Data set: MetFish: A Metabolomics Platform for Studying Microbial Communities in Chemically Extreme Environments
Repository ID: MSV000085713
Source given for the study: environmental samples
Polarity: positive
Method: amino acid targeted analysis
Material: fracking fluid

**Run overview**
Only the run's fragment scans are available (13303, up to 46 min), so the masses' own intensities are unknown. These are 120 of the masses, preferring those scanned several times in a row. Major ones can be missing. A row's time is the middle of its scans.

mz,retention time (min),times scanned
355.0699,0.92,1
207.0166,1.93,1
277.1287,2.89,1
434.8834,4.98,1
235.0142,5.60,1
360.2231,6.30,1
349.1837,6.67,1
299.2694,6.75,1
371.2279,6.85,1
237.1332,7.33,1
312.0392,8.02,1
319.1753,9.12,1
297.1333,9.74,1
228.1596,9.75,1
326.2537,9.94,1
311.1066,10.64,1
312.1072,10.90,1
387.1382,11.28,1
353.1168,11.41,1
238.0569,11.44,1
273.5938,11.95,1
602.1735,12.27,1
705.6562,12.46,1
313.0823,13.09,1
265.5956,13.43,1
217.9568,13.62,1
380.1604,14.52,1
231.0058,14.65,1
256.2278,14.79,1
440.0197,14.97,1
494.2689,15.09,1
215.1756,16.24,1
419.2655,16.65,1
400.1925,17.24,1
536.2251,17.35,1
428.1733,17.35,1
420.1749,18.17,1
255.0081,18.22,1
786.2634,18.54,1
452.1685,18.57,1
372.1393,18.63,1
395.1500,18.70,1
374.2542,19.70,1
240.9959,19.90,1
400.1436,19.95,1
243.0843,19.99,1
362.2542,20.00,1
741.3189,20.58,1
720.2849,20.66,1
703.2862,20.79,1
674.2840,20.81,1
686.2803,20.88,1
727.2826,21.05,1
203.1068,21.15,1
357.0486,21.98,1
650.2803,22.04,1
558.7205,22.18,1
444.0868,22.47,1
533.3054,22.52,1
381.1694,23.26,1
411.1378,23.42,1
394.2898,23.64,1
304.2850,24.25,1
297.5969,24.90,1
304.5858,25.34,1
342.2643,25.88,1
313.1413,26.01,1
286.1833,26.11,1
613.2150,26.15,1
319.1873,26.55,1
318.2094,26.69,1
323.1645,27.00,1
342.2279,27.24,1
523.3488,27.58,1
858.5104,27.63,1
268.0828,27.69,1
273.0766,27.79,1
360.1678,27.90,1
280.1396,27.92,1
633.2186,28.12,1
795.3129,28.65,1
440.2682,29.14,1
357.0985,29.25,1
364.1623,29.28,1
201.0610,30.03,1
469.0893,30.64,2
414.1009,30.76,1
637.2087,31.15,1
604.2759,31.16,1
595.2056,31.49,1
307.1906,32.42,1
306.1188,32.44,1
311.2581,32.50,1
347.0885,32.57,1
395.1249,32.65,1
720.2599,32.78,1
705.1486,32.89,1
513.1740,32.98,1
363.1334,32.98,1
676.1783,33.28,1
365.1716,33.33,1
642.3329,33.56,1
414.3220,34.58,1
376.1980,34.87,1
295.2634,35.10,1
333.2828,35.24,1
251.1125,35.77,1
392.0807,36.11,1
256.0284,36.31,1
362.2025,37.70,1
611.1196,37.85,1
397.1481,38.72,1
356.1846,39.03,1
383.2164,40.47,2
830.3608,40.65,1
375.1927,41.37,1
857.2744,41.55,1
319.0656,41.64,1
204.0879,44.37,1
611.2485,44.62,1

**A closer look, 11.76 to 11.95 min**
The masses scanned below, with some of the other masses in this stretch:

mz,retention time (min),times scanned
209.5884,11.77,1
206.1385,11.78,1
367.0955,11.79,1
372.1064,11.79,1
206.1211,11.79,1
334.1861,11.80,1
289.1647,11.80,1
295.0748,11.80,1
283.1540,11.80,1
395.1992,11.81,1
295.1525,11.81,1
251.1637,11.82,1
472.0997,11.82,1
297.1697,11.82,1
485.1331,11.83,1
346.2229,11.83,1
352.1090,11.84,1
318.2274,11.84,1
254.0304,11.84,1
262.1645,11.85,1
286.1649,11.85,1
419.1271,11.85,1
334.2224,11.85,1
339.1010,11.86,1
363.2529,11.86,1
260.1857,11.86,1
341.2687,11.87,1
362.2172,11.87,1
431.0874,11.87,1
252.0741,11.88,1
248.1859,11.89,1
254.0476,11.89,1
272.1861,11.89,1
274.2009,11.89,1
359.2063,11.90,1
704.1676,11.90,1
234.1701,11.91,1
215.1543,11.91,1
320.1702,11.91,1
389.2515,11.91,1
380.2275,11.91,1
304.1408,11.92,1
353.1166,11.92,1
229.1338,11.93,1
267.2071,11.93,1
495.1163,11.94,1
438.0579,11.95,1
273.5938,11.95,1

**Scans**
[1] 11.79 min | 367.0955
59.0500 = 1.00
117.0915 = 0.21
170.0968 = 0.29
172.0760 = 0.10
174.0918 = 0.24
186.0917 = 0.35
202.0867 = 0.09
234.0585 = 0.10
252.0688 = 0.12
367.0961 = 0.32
Low-mass fragments fit 117.0915 C6H13O2+, 59.0500 C3H7O+.

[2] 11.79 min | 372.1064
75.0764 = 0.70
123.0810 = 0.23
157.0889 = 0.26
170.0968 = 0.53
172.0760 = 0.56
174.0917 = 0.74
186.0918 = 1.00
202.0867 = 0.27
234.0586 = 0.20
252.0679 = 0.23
Low-mass fragments fit 123.0810 C8H11O+.

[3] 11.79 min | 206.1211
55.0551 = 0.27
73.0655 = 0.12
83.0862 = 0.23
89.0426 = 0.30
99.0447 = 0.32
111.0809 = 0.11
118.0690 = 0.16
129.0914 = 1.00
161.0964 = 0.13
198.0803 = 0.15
Ion formula probably C9H20NO2S+.
Peak formulas, by exact mass: m/z 129.0914 C7H13O2+ | m/z 118.0690 C5H12NS+ | m/z 111.0809 C7H11O+ | m/z 99.0447 C5H7O2+ | m/z 89.0426 C4H9S+ | m/z 83.0862 C6H11+ | m/z 73.0655 C4H9O+ | m/z 55.0551 C4H7+

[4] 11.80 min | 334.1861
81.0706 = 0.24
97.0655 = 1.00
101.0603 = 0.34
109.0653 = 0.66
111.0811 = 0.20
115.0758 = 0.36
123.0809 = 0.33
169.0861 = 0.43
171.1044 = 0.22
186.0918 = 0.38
Composition C15H28NO7+; not identified further.
Peak formulas, by exact mass: m/z 186.0918 C12H12NO+ | m/z 169.0861 C9H13O3+ | m/z 123.0809 C8H11O+ | m/z 115.0758 C6H11O2+ | m/z 111.0811 C7H11O+ | m/z 109.0653 C7H9O+ | m/z 101.0603 C5H9O2+ | m/z 97.0655 C6H9O+ | m/z 81.0706 C6H9+

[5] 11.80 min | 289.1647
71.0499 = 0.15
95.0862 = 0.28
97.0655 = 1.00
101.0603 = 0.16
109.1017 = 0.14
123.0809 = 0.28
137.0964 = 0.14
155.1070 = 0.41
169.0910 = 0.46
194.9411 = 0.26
Ion formula probably C14H25O6+.
Peak formulas, by exact mass: m/z 155.1070 C9H15O2+ | m/z 137.0964 C9H13O+ | m/z 123.0809 C8H11O+ | m/z 109.1017 C8H13+ | m/z 101.0603 C5H9O2+ | m/z 97.0655 C6H9O+ | m/z 95.0862 C7H11+ | m/z 71.0499 C4H7O+

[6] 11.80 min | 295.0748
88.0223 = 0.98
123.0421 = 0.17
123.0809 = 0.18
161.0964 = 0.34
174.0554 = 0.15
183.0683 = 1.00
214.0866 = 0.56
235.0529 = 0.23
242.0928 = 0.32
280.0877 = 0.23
Formula candidates: C13H15N2O4S+, score 0.83. If right, neutral C13H14N2O4S, [M+H]+. If C13H15N2O4S+: assigned product ions: 214.0866 C13H12NO2+, 174.0554 C10H8NO2+, 161.0964 C11H13O+, 123.0809 C8H11O+, 88.0223 C3H6NS+.

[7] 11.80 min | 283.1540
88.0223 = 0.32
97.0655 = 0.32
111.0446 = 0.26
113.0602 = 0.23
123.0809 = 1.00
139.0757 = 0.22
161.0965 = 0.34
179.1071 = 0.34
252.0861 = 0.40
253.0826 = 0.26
Composition C15H23O5+; not identified further.
Peak formulas, by exact mass: m/z 179.1071 C11H15O2+ | m/z 161.0965 C11H13O+ | m/z 139.0757 C8H11O2+ | m/z 123.0809 C8H11O+ | m/z 113.0602 C6H9O2+ | m/z 111.0446 C6H7O2+ | m/z 97.0655 C6H9O+

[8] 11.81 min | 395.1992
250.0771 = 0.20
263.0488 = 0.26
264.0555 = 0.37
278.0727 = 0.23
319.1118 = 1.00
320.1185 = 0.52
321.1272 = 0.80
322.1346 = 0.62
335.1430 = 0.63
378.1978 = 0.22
No annotation.

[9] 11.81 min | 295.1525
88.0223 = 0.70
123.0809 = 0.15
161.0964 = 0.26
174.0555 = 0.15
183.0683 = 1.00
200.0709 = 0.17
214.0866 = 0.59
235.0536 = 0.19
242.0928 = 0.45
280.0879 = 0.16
Low-mass fragments fit 123.0809 C8H11O+.

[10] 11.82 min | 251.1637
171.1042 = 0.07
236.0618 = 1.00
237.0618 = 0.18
Ion formula probably C15H23O3+. This ion alone may not settle the call.

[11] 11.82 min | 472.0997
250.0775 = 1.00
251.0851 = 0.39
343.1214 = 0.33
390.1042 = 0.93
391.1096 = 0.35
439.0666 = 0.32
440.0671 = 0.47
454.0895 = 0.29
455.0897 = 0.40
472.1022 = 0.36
Reads as metal adduct ion.

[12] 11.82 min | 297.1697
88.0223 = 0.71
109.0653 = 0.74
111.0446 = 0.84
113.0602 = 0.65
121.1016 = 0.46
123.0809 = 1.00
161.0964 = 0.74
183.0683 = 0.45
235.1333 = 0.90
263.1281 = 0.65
Ion formula probably C16H25O5+.
Peak formulas, by exact mass: m/z 263.1281 C15H19O4+ | m/z 235.1333 C14H19O3+ | m/z 161.0964 C11H13O+ | m/z 123.0809 C8H11O+ | m/z 121.1016 C9H13+ | m/z 113.0602 C6H9O2+ | m/z 111.0446 C6H7O2+ | m/z 109.0653 C7H9O+

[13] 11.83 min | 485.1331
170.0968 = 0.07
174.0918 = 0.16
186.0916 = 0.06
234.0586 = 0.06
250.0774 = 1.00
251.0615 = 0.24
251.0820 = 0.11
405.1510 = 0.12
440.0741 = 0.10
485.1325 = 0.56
Likely formula C23H24N4O4S2 ([M+H]+, ion C23H25N4O4S2+). Likely class: Naphthalenes.
Peak formulas, by exact mass: m/z 485.1325 C23H25N4O4S2+ (precursor) | m/z 440.0741 C21H18N3O4S2+ | m/z 405.1510 C23H23N3O2S+• | m/z 250.0774 C12H14N2O2S+• | m/z 186.0916 C12H12NO+

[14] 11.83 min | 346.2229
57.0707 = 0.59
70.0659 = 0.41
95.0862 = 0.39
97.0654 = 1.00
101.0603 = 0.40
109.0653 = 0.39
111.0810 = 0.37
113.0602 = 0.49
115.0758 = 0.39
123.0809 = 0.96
Ion formula probably C17H32NO6+.
Peak formulas, by exact mass: m/z 123.0809 C8H11O+ | m/z 115.0758 C6H11O2+ | m/z 113.0602 C6H9O2+ | m/z 111.0810 C7H11O+ | m/z 109.0653 C7H9O+ | m/z 101.0603 C5H9O2+ | m/z 97.0654 C6H9O+ | m/z 95.0862 C7H11+ | m/z 57.0707 C4H9+

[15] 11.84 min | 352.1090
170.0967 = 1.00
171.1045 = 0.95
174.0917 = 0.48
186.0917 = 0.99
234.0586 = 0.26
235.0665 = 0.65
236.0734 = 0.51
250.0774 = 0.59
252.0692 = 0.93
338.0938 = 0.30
Reads as calcium adduct ion (CaC10H24N4O5S+).

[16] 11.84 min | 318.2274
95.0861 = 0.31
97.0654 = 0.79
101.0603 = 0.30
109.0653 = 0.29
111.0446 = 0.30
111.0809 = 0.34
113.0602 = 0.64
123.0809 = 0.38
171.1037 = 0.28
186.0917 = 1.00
Ion formula probably C16H32NO5+. The call may need more than this one scan.
Peak formulas, by exact mass: m/z 123.0809 C8H11O+ | m/z 113.0602 C6H9O2+ | m/z 111.0809 C7H11O+ | m/z 111.0446 C6H7O2+ | m/z 109.0653 C7H9O+ | m/z 101.0603 C5H9O2+ | m/z 97.0654 C6H9O+ | m/z 95.0861 C7H11+

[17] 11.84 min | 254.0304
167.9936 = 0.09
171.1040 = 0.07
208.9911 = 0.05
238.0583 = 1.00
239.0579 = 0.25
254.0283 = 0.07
Composition C11H12NO2S2+; not identified further. This scan alone may not settle the call.

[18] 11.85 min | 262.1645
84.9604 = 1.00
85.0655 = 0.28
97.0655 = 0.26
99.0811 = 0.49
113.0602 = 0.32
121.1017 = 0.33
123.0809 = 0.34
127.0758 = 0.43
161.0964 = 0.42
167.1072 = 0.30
Low-mass fragments fit 127.0758 C7H11O2+, 121.1017 C9H13+, 113.0602 C6H9O2+, 99.0811 C6H11O+, 97.0655 C6H9O+, 85.0655 C5H9O+.

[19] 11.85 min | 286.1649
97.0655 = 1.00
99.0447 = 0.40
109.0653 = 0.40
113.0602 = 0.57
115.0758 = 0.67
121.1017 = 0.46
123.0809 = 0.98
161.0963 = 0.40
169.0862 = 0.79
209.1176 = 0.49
The ion is best explained as C14H24NO5+.
Peak formulas, by exact mass: m/z 209.1176 C12H17O3+ | m/z 169.0862 C9H13O3+ | m/z 161.0963 C11H13O+ | m/z 123.0809 C8H11O+ | m/z 121.1017 C9H13+ | m/z 115.0758 C6H11O2+ | m/z 113.0602 C6H9O2+ | m/z 109.0653 C7H9O+ | m/z 99.0447 C5H7O2+ | m/z 97.0655 C6H9O+

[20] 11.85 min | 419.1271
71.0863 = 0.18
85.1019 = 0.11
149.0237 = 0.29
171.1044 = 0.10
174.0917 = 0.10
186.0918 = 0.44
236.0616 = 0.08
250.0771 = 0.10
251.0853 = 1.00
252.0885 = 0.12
Low-mass fragments fit 85.1019 C6H13+, 71.0863 C5H11+. Formula candidates: C20H23N2O6S+, score 0.29.

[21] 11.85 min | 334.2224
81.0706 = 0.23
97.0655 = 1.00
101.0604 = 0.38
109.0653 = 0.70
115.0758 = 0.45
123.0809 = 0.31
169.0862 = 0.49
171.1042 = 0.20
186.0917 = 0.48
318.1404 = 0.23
Ion formula probably C16H32NO6+.
Peak formulas, by exact mass: m/z 169.0862 C9H13O3+ | m/z 123.0809 C8H11O+ | m/z 115.0758 C6H11O2+ | m/z 109.0653 C7H9O+ | m/z 101.0604 C5H9O2+ | m/z 97.0655 C6H9O+ | m/z 81.0706 C6H9+

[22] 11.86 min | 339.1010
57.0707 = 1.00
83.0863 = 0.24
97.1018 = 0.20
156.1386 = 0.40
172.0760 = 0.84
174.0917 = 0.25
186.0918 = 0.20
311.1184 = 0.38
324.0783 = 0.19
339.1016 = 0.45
Low-mass fragments fit 97.1018 C7H13+, 83.0863 C6H11+, 57.0707 C4H9+. Formula candidates: C15H19N2O5S+, score 0.43.

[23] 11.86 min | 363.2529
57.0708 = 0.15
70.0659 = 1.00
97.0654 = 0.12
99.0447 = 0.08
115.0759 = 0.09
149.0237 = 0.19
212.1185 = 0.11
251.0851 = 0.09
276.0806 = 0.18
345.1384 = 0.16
Low-mass fragments fit 115.0759 C6H11O2+, 99.0447 C5H7O2+, 97.0654 C6H9O+, 70.0659 C4H8N+, 57.0708 C4H9+. Often a marker: 70.0659 (proline immonium); isomers are possible.

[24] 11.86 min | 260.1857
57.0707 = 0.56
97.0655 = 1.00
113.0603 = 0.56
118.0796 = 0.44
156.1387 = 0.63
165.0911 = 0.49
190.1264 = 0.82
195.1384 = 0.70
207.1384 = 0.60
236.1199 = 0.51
Ion formula probably C13H26NO4+.
Peak formulas, by exact mass: m/z 207.1384 C13H19O2+ | m/z 195.1384 C12H19O2+ | m/z 165.0911 C10H13O2+ | m/z 156.1387 C9H18NO+ | m/z 113.0603 C6H9O2+ | m/z 97.0655 C6H9O+ | m/z 57.0707 C4H9+

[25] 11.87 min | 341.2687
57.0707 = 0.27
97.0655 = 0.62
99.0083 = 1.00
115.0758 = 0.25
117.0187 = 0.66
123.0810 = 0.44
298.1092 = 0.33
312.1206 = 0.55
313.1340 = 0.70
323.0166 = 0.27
Likely formula C20H36O4 ([M+H]+, ion C20H37O4+). Likely class: Fatty Acyls.
Peak formulas, by exact mass: m/z 123.0810 C8H11O+ | m/z 117.0187 C4H5O4+ | m/z 115.0758 C6H11O2+ | m/z 99.0083 C4H3O3+ | m/z 97.0655 C6H9O+ | m/z 57.0707 C4H9+

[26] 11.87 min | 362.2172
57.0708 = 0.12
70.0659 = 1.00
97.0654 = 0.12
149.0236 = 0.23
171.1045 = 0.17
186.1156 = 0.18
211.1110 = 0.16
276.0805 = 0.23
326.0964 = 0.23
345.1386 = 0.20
Low-mass fragments fit 97.0654 C6H9O+, 70.0659 C4H8N+, 57.0708 C4H9+. Often a marker: 70.0659 (proline immonium); isomers are possible. Formula candidates: C17H32NO7+, score 0.27.

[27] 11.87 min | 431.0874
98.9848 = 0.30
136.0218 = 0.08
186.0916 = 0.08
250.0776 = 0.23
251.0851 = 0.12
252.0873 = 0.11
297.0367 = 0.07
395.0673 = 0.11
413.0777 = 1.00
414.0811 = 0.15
Neutral losses: H2O to 413.0777, 2 H2O to 395.0673.

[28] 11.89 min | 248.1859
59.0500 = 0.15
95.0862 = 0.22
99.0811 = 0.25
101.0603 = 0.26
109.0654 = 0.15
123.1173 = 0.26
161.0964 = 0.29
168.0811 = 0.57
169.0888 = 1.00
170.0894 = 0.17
Ion formula probably C12H26NO4+. Much of the strong signal is not assigned to this ion.

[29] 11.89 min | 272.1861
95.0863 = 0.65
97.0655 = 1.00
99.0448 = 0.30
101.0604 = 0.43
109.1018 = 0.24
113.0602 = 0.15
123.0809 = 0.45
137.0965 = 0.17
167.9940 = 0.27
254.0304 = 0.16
Likely formula C14H22O4 ([M+NH4]+, ion C14H26NO4+).
Peak formulas, by exact mass: m/z 137.0965 C9H13O+ | m/z 123.0809 C8H11O+ | m/z 113.0602 C6H9O2+ | m/z 109.1018 C8H13+ | m/z 101.0604 C5H9O2+ | m/z 99.0448 C5H7O2+ | m/z 97.0655 C6H9O+ | m/z 95.0863 C7H11+

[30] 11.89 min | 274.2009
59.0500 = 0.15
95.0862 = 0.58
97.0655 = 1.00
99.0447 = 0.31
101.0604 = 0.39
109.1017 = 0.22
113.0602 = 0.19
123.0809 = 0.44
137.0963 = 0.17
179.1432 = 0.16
Likely formula C14H24O4 ([M+NH4]+, ion C14H28NO4+).
Peak formulas, by exact mass: m/z 179.1432 C12H19O+ | m/z 137.0963 C9H13O+ | m/z 123.0809 C8H11O+ | m/z 113.0602 C6H9O2+ | m/z 109.1017 C8H13+ | m/z 101.0604 C5H9O2+ | m/z 99.0447 C5H7O2+ | m/z 97.0655 C6H9O+ | m/z 95.0862 C7H11+ | m/z 59.0500 C3H7O+

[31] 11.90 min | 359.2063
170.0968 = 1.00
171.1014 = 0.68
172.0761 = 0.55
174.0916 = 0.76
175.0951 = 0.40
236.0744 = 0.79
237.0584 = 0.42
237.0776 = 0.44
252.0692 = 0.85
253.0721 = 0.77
Ion formula probably C18H31O7+. This ion alone may not settle the call. Much of the strong signal is not assigned to this ion.

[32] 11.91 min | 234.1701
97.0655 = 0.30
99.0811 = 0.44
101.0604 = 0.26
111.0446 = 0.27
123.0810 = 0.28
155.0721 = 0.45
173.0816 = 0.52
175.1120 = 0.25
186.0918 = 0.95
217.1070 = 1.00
Ion formula probably C11H24NO4+. The call may need more than this one scan. Much of the strong signal is not assigned to this ion.

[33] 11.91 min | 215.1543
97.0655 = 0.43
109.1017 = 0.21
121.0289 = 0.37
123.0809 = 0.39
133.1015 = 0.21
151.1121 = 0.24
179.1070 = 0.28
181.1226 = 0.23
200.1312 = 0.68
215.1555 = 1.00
Ion formula probably C14H19N2+.

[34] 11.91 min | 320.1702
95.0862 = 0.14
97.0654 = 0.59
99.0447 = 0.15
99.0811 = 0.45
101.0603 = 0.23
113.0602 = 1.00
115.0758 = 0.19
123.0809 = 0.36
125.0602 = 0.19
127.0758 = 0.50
Likely formula C14H22O7 ([M+NH4]+, ion C14H26NO7+).
Peak formulas, by exact mass: m/z 127.0758 C7H11O2+ | m/z 125.0602 C7H9O2+ | m/z 123.0809 C8H11O+ | m/z 115.0758 C6H11O2+ | m/z 113.0602 C6H9O2+ | m/z 101.0603 C5H9O2+ | m/z 99.0811 C6H11O+ | m/z 99.0447 C5H7O2+ | m/z 97.0654 C6H9O+ | m/z 95.0862 C7H11+

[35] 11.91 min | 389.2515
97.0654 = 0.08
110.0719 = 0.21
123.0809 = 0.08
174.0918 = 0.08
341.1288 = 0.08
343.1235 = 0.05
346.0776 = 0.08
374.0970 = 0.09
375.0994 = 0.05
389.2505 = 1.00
Low-mass fragments fit 123.0809 C8H11O+, 110.0719 C5H8N3+, 97.0654 C6H9O+. Often a marker: 110.0719 (histidine immonium); isomers are possible.

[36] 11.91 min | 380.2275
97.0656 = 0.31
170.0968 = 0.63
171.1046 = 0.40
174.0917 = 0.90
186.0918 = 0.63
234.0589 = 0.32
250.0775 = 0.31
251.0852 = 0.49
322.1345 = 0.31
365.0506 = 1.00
Ion formula probably C17H34NO8+.
Peak formulas, by exact mass: m/z 186.0918 C12H12NO+ | m/z 97.0656 C6H9O+

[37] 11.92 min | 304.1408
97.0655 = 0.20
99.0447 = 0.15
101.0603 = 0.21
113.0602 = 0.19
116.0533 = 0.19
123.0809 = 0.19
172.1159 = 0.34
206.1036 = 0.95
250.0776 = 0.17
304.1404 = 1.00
Formula candidates: C14H26NO2S2+, score 0.66. If right, neutral C14H25NO2S2, [M+H]+. If C14H26NO2S2+: peaks explained: 206.1036 C9H20NS2+, 172.1159 C9H18NS+, 123.0809 C8H11O+, 116.0533 C5H10NS+, 113.0602 C6H9O2+, 101.0603 C5H9O2+, 99.0447 C5H7O2+, 97.0655 C6H9O+.

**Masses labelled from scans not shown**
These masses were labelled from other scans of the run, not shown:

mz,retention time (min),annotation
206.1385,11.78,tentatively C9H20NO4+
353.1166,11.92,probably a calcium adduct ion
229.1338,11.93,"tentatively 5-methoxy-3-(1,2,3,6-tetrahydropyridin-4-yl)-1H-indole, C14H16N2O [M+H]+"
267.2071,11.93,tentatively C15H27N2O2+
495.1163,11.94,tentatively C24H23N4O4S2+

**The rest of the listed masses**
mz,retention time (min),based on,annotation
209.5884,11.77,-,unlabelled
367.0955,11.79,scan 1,unlabelled
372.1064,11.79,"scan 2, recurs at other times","unlabelled (perhaps background, or a peak's tail)"
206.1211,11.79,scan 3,tentatively C9H20NO2S+
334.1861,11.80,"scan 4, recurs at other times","C15H28NO7+ (perhaps background, or a peak's tail)"
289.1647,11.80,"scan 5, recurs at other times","tentatively C14H25O6+ (perhaps background, or a peak's tail)"
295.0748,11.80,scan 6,unlabelled
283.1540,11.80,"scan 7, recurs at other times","C15H23O5+ (perhaps background, or a peak's tail)"
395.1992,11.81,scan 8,unlabelled
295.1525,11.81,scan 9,unlabelled
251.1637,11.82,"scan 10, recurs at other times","tentatively C15H23O3+ (perhaps background, or a peak's tail)"
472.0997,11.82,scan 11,probably a metal adduct ion
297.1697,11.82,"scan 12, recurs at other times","tentatively C16H25O5+ (perhaps background, or a peak's tail)"
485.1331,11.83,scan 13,probably C23H24N4O4S2 [M+H]+
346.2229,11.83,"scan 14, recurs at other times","tentatively C17H32NO6+ (perhaps background, or a peak's tail)"
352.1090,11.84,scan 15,probably a calcium adduct ion
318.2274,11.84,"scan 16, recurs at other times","tentatively C16H32NO5+ (perhaps background, or a peak's tail)"
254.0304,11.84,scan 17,probably C11H12NO2S2+
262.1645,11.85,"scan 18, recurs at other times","unlabelled (perhaps background, or a peak's tail)"
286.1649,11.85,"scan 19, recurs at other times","C14H24NO5+ (perhaps background, or a peak's tail)"
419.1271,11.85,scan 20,unlabelled
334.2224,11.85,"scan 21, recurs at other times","tentatively C16H32NO6+ (perhaps background, or a peak's tail)"
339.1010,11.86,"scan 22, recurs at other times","unlabelled (perhaps background, or a peak's tail)"
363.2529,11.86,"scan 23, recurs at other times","unlabelled (perhaps background, or a peak's tail)"
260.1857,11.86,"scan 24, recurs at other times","tentatively C13H26NO4+ (perhaps background, or a peak's tail)"
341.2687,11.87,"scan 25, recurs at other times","probably C20H36O4 [M+H]+ (perhaps background, or a peak's tail)"
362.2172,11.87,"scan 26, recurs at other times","unlabelled (perhaps background, or a peak's tail)"
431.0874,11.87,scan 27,unlabelled
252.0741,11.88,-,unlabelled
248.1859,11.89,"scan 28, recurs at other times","tentatively C12H26NO4+ (the spectrum may be mixed) (perhaps background, or a peak's tail)"
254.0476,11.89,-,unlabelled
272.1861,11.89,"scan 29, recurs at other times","probably C14H22O4 [M+NH4]+ (perhaps background, or a peak's tail)"
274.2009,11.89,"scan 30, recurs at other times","probably C14H24O4 [M+NH4]+ (perhaps background, or a peak's tail)"
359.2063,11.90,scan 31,tentatively C18H31O7+ (the spectrum may be mixed)
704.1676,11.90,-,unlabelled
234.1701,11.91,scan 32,tentatively C11H24NO4+ (the spectrum may be mixed)
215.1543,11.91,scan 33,tentatively C14H19N2+
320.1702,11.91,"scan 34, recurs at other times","probably C14H22O7 [M+NH4]+ (perhaps background, or a peak's tail)"
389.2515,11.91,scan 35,unlabelled
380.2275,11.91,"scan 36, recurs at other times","tentatively C17H34NO8+ (perhaps background, or a peak's tail)"
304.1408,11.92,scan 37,unlabelled
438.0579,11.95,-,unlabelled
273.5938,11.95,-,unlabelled